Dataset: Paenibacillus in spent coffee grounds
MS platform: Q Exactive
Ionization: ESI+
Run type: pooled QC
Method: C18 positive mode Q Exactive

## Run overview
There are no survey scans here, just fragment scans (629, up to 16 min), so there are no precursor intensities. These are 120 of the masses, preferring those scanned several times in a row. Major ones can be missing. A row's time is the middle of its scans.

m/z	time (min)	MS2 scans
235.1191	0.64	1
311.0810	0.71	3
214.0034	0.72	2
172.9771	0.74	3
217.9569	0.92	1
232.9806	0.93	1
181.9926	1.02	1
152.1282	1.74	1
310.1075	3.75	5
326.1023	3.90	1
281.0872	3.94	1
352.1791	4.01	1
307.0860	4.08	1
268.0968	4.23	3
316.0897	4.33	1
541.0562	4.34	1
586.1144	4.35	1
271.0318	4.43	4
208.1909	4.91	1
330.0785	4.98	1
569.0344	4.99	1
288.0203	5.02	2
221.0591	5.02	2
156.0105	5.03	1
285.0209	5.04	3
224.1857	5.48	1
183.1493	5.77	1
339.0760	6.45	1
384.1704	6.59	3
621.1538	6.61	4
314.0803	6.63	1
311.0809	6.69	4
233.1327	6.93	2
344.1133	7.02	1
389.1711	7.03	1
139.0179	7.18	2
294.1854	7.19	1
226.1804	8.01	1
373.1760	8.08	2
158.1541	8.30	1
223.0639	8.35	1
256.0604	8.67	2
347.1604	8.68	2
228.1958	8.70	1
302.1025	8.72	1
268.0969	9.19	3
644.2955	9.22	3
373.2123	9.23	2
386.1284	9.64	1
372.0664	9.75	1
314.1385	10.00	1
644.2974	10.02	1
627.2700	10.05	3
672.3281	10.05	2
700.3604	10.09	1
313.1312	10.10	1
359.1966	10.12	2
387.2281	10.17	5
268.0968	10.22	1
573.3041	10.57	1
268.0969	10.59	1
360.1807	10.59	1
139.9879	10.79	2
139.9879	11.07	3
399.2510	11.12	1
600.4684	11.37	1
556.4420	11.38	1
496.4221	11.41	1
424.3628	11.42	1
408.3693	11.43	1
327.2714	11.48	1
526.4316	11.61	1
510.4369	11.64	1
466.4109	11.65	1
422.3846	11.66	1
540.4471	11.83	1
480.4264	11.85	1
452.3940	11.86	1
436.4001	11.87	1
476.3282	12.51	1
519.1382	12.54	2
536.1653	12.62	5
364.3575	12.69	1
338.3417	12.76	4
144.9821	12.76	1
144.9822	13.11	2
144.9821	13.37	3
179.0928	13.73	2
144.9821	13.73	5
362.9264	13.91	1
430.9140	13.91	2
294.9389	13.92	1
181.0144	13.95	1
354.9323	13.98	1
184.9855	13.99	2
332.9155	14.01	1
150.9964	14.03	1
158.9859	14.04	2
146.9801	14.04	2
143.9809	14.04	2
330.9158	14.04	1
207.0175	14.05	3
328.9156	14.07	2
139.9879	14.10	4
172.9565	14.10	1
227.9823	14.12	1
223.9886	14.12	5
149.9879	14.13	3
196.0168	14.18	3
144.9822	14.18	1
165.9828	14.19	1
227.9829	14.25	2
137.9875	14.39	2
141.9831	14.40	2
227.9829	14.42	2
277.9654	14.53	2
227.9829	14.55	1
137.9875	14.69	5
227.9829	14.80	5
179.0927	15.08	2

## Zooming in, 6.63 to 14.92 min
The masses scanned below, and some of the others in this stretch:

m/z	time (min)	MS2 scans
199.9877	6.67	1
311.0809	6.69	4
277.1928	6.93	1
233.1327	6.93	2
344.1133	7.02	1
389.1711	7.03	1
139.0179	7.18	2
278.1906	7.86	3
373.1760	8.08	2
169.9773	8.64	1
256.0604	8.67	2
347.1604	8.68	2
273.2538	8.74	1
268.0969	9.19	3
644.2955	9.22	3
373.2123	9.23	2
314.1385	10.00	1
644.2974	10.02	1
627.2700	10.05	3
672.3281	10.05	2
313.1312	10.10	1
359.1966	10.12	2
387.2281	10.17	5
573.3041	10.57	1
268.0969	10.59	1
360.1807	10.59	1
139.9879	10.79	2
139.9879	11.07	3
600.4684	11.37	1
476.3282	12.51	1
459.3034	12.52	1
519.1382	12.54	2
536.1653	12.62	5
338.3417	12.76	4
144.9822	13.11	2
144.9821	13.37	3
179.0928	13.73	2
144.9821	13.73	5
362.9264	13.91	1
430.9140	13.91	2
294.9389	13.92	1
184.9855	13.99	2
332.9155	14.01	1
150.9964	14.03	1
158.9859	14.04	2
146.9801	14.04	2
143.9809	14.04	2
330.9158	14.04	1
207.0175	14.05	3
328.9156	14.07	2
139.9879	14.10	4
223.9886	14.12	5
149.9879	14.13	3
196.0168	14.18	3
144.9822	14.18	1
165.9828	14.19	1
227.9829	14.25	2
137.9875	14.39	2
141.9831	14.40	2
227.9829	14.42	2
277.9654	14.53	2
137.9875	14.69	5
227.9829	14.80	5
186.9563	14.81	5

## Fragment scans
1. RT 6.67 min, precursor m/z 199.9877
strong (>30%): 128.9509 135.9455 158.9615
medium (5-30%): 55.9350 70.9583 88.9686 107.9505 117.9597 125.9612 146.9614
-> Reads as inorganic or metal-containing ion.

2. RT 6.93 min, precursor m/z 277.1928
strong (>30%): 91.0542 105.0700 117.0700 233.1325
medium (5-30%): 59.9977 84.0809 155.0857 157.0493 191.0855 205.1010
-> Probably not a sample metabolite as such: calcium adduct ion, CaC15H29N2+.

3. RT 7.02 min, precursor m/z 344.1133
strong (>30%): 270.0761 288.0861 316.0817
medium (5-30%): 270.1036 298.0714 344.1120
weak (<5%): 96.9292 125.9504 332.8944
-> Best ion formula, uncertain: C18H18NO6+.
Assigned peaks:
m/z 270.0761 C15H12NO4+ loss of C3H6O2
m/z 288.0861 C15H14NO5+ loss of C3H4O
m/z 298.0714 C16H12NO5+ loss of C2H6O
m/z 316.0817 C16H14NO6+ loss of C2H4
m/z 344.1120 C18H18NO6+ (precursor)

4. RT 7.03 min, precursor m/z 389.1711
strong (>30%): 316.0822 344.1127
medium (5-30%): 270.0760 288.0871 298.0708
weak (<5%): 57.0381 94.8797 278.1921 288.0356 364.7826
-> Best ion formula, uncertain: C20H25N2O6+.
Assigned peaks:
m/z 270.0760 C15H12NO4+
m/z 288.0871 C15H14NO5+
m/z 316.0822 C16H14NO6+ loss of C4H11N
m/z 344.1127 C18H18NO6+ loss of C2H7N

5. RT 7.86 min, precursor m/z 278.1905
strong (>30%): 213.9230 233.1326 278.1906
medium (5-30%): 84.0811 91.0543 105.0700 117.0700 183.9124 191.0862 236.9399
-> Ion formula C20H24N+; adduct and structure open. Class: Dibenzocycloheptenes.
Assigned peaks:
m/z 84.0811 C5H10N+
m/z 91.0543 C7H7+
m/z 105.0700 C8H9+
m/z 117.0700 C9H9+
m/z 191.0862 C15H11+ loss of C5H13N
m/z 233.1326 C18H17+ loss of C2H7N
m/z 278.1906 C20H24N+ (precursor)

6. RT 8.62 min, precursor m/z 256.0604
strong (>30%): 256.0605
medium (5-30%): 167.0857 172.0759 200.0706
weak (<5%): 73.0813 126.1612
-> Best ion formula, uncertain: C14H10NO4+.
Assigned peaks:
m/z 172.0759 C11H10NO+ loss of C3O3
m/z 200.0706 C12H10NO2+ loss of C2O2
m/z 256.0605 C14H10NO4+ (precursor)

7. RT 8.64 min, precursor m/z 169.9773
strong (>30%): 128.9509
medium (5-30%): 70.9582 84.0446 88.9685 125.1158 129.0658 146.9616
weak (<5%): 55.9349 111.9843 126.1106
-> Reads as inorganic or metal-containing ion.

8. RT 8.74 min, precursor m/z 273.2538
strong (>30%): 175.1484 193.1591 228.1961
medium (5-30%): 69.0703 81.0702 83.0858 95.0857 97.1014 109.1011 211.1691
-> Neutral losses: C2H7N to 228.1961. Candidate ion formulas, none certain: C15H33N2O2+, score 0.52. If right, neutral C15H32N2O2, [M+H]+. If C15H33N2O2+: assigned product ions: 228.1961 C13H26NO2+, 109.1011 C8H13+, 97.1014 C7H13+, 95.0857 C7H11+, 83.0858 C6H11+, 81.0702 C6H9+, 69.0703 C5H9+.

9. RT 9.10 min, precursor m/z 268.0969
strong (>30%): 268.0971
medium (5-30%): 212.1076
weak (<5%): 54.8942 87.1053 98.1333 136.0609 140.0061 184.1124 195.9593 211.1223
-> Best ion formula, uncertain: C16H14NO3+. Class: Coumarins and derivatives.
Assigned peaks:
m/z 184.1124 C13H14N+ loss of C3O3
m/z 212.1076 C14H14NO+ loss of C2O2
m/z 268.0971 C16H14NO3+ (precursor)

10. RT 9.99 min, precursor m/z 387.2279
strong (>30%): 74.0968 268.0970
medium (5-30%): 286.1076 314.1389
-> Likely formula C22H30N2O4 ([M+H]+, ion C22H31N2O4+).
Assigned peaks:
m/z 74.0968 C4H12N+
m/z 286.1076 C16H16NO4+
m/z 314.1389 C18H20NO4+ loss of C4H11N

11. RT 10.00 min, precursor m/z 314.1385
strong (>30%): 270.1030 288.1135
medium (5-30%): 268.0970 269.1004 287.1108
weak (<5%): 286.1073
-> Ion formula C18H20NO4+; adduct and structure open. Some main peaks are unassigned, so the spectrum may be mixed.

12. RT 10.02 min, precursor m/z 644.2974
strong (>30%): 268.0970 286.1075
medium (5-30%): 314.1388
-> Likely Coumarin 314, CCOC(=O)c1cc2cc3c4c(c2oc1=O)CCCN4CCC3 (C18H19NO4, [2M+NH4]+). This ion alone may not settle the call.
Assigned peaks:
m/z 268.0970 C16H14NO3+ from *C(=O)c1cc2cc3c4c(c2oc1=O)CCCN4CCC3
m/z 286.1075 C16H16NO4+ from *OC(=O)c1cc2cc3c4c(c2oc1=O)CCCN4CCC3
m/z 314.1388 C18H20NO4+

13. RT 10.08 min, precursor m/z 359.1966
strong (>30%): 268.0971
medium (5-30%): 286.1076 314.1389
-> Best ion formula, uncertain: C20H27N2O4+. Some main peaks are unassigned, so the spectrum may be mixed.

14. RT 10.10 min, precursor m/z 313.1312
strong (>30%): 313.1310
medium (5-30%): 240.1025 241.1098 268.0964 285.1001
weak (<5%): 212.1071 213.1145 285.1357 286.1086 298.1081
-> Neutral losses: CO to 285.1357, C2H4 to 285.1001.

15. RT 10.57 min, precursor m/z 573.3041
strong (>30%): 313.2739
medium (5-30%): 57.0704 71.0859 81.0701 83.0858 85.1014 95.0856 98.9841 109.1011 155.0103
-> Likely the lipid LPI 16:0 (C25H49O12P, [M+H]+).
Assigned peaks:
m/z 57.0704 C4H9+
m/z 71.0859 C5H11+
m/z 81.0701 C6H9+
m/z 83.0858 C6H11+
m/z 85.1014 C6H13+
m/z 95.0856 C7H11+
m/z 98.9841 H4O4P+
m/z 109.1011 C8H13+
m/z 155.0103 C3H8O5P+
m/z 313.2739 C19H37O3+

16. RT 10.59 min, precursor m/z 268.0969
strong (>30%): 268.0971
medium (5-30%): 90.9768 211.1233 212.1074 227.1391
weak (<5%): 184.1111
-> Best ion formula, uncertain: C16H14NO3+.

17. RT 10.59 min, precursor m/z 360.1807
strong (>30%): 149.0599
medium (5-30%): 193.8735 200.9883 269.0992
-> Best ion formula, uncertain: C20H26NO5+.
Assigned peaks:
m/z 149.0599 C9H9O2+

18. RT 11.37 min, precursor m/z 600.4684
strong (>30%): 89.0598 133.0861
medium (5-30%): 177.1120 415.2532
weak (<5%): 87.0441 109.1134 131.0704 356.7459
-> Likely Polidocanol, CCCCCCCCCCCCOCCOCCOCCOCCOCCOCCOCCOCCOCCO or a close isomer (C30H62O10, [M+NH4]+). Class: Organooxygen compounds.
Assigned peaks:
m/z 87.0441 C4H7O2+
m/z 89.0598 C4H9O2+
m/z 133.0861 C6H13O3+
m/z 177.1120 C8H17O4+
m/z 415.2532 C18H39O10+

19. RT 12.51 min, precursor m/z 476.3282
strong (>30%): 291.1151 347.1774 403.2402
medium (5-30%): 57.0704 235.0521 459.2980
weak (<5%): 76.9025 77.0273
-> [M+NH4]+ of C28H43O3P; best candidate, uncertain: bis(2,4-ditert-butylphenyl) hydrogen phosphite, CC(C)(C)c1ccc(OP(O)Oc2ccc(C(C)(C)C)cc2C(C)(C)C)c(C(C)(C)C)c1.
Assigned peaks:
m/z 57.0704 C4H9+
m/z 235.0521 C12H12O3P+
m/z 291.1151 C16H20O3P+
m/z 347.1774 C20H28O3P+
m/z 403.2402 C24H36O3P+ loss of C4H11N
Possible structures for C28H43O3P [M+NH4]+ (probability):
57% bis(2,4-ditert-butylphenyl) hydrogen phosphite, CC(C)(C)c1ccc(OP(O)Oc2ccc(C(C)(C)C)cc2C(C)(C)C)c(C(C)(C)C)c1
43% other

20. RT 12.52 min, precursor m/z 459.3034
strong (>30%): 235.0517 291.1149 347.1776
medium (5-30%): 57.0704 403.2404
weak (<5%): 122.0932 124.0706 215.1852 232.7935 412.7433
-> Elutes with scan 19, and together they fit one molecule, C28H43O3P, as [M+NH4]+ there and [M+H]+ here. So this ion is probably C28H44O3P+.
Assigned peaks:
m/z 57.0704 C4H9+
m/z 235.0517 C12H12O3P+
m/z 291.1149 C16H20O3P+
m/z 347.1776 C20H28O3P+
m/z 403.2404 C24H36O3P+ loss of C4H8
Possible structures for C28H43O3P [M+H]+ (probability):
49% bis(2,4-ditert-butylphenyl) hydrogen phosphite, CC(C)(C)c1ccc(OP(O)Oc2ccc(C(C)(C)C)cc2C(C)(C)C)c(C(C)(C)C)c1
3% bis(3,5-ditert-butylphenyl) hydrogen phosphite, CC(C)(C)c1cc(OP(O)Oc2cc(C(C)(C)C)cc(C(C)(C)C)c2)cc(C(C)(C)C)c1
3% bis(3,4-ditert-butylphenyl) hydrogen phosphite, CC(C)(C)c1ccc(OP(O)Oc2ccc(C(C)(C)C)c(C(C)(C)C)c2)cc1C(C)(C)C
45% other

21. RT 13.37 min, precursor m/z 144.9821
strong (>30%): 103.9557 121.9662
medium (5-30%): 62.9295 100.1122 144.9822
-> Reads as inorganic or metal-containing ion.

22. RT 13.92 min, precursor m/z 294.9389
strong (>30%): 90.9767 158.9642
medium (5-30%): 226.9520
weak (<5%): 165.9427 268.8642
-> Reads as salt cluster ion.

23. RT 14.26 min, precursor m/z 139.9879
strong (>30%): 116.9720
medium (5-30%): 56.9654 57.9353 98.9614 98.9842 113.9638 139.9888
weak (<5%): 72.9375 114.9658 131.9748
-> Reads as inorganic or metal-containing ion.

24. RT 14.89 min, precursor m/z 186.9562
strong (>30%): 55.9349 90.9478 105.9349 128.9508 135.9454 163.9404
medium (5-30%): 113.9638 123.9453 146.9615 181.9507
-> Reads as inorganic or metal-containing ion.

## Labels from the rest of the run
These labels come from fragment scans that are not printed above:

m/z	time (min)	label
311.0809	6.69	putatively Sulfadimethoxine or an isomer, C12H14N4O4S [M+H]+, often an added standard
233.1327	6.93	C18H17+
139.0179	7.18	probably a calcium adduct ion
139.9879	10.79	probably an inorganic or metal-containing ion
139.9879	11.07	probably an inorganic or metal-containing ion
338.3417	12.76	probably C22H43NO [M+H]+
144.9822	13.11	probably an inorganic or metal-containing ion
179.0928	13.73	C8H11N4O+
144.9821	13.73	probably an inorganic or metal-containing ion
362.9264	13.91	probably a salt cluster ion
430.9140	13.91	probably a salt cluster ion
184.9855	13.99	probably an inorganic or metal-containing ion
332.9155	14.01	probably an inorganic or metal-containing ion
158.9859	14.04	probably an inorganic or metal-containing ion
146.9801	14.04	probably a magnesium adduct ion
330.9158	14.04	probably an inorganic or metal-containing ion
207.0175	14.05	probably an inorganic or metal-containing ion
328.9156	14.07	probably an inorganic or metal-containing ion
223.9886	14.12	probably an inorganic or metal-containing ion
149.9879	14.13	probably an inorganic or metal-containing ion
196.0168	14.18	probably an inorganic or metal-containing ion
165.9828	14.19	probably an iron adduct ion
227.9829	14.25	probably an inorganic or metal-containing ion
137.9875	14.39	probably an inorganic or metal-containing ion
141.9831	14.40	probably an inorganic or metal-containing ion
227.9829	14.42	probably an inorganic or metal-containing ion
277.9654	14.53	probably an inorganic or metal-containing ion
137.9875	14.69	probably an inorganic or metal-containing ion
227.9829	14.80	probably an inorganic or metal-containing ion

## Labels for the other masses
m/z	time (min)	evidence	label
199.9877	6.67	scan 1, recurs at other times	probably an inorganic or metal-containing ion (perhaps background, or a peak's tail)
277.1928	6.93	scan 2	probably a calcium adduct ion
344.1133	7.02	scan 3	tentatively C18H18NO6+
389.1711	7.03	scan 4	tentatively C20H25N2O6+
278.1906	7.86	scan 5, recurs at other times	C20H24N+ (perhaps background, or a peak's tail)
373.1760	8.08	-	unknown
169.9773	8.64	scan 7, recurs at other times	probably an inorganic or metal-containing ion (perhaps background, or a peak's tail)
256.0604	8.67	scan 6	tentatively C14H10NO4+
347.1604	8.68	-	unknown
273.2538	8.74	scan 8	unknown
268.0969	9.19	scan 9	tentatively C16H14NO3+
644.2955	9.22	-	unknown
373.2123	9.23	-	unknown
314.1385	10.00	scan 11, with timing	probably [M+H]+ of the molecule that gives 644.2974 (likely Coumarin 314), usually a lab contaminant
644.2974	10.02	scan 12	likely Coumarin 314, C18H19NO4 [2M+NH4]+, usually a lab contaminant
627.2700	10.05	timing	probably [2M+H]+ of the molecule that gives 644.2974 (likely Coumarin 314), usually a lab contaminant
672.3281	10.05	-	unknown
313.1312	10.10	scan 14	unknown
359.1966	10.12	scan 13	tentatively C20H27N2O4+ (the spectrum may be mixed)
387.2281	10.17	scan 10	probably C22H30N2O4 [M+H]+
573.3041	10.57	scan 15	likely LPI 16:0, C25H49O12P [M+H]+
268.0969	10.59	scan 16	tentatively C16H14NO3+
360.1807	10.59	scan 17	tentatively C20H26NO5+
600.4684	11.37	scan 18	likely Polidocanol or an isomer, C30H62O10 [M+NH4]+, usually a lab contaminant
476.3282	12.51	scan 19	tentatively bis(2,4-ditert-butylphenyl) hydrogen phosphite, C28H43O3P [M+NH4]+, usually a lab contaminant
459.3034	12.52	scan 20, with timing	probably [M+H]+ of the molecule that gives 476.3282 (C28H43O3P), usually a lab contaminant
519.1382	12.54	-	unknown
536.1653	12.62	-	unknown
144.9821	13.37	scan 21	probably an inorganic or metal-containing ion
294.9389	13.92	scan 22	probably a salt cluster ion
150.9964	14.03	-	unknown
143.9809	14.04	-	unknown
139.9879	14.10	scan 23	probably an inorganic or metal-containing ion
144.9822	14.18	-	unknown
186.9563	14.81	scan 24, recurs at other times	probably an inorganic or metal-containing ion (perhaps background, or a peak's tail)

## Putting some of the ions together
- At 10.02 min, 3 masses probably come from one molecule, likely Coumarin 314 (C18H19NO4), usually a lab contaminant: 644.2974 [2M+NH4]+, 314.1385 [M+H]+ and 627.2700 [2M+H]+.
- At 12.51 min, 2 masses probably come from one molecule, tentatively bis(2,4-ditert-butylphenyl) hydrogen phosphite (C28H43O3P), usually a lab contaminant: 476.3282 [M+NH4]+ and 459.3034 [M+H]+.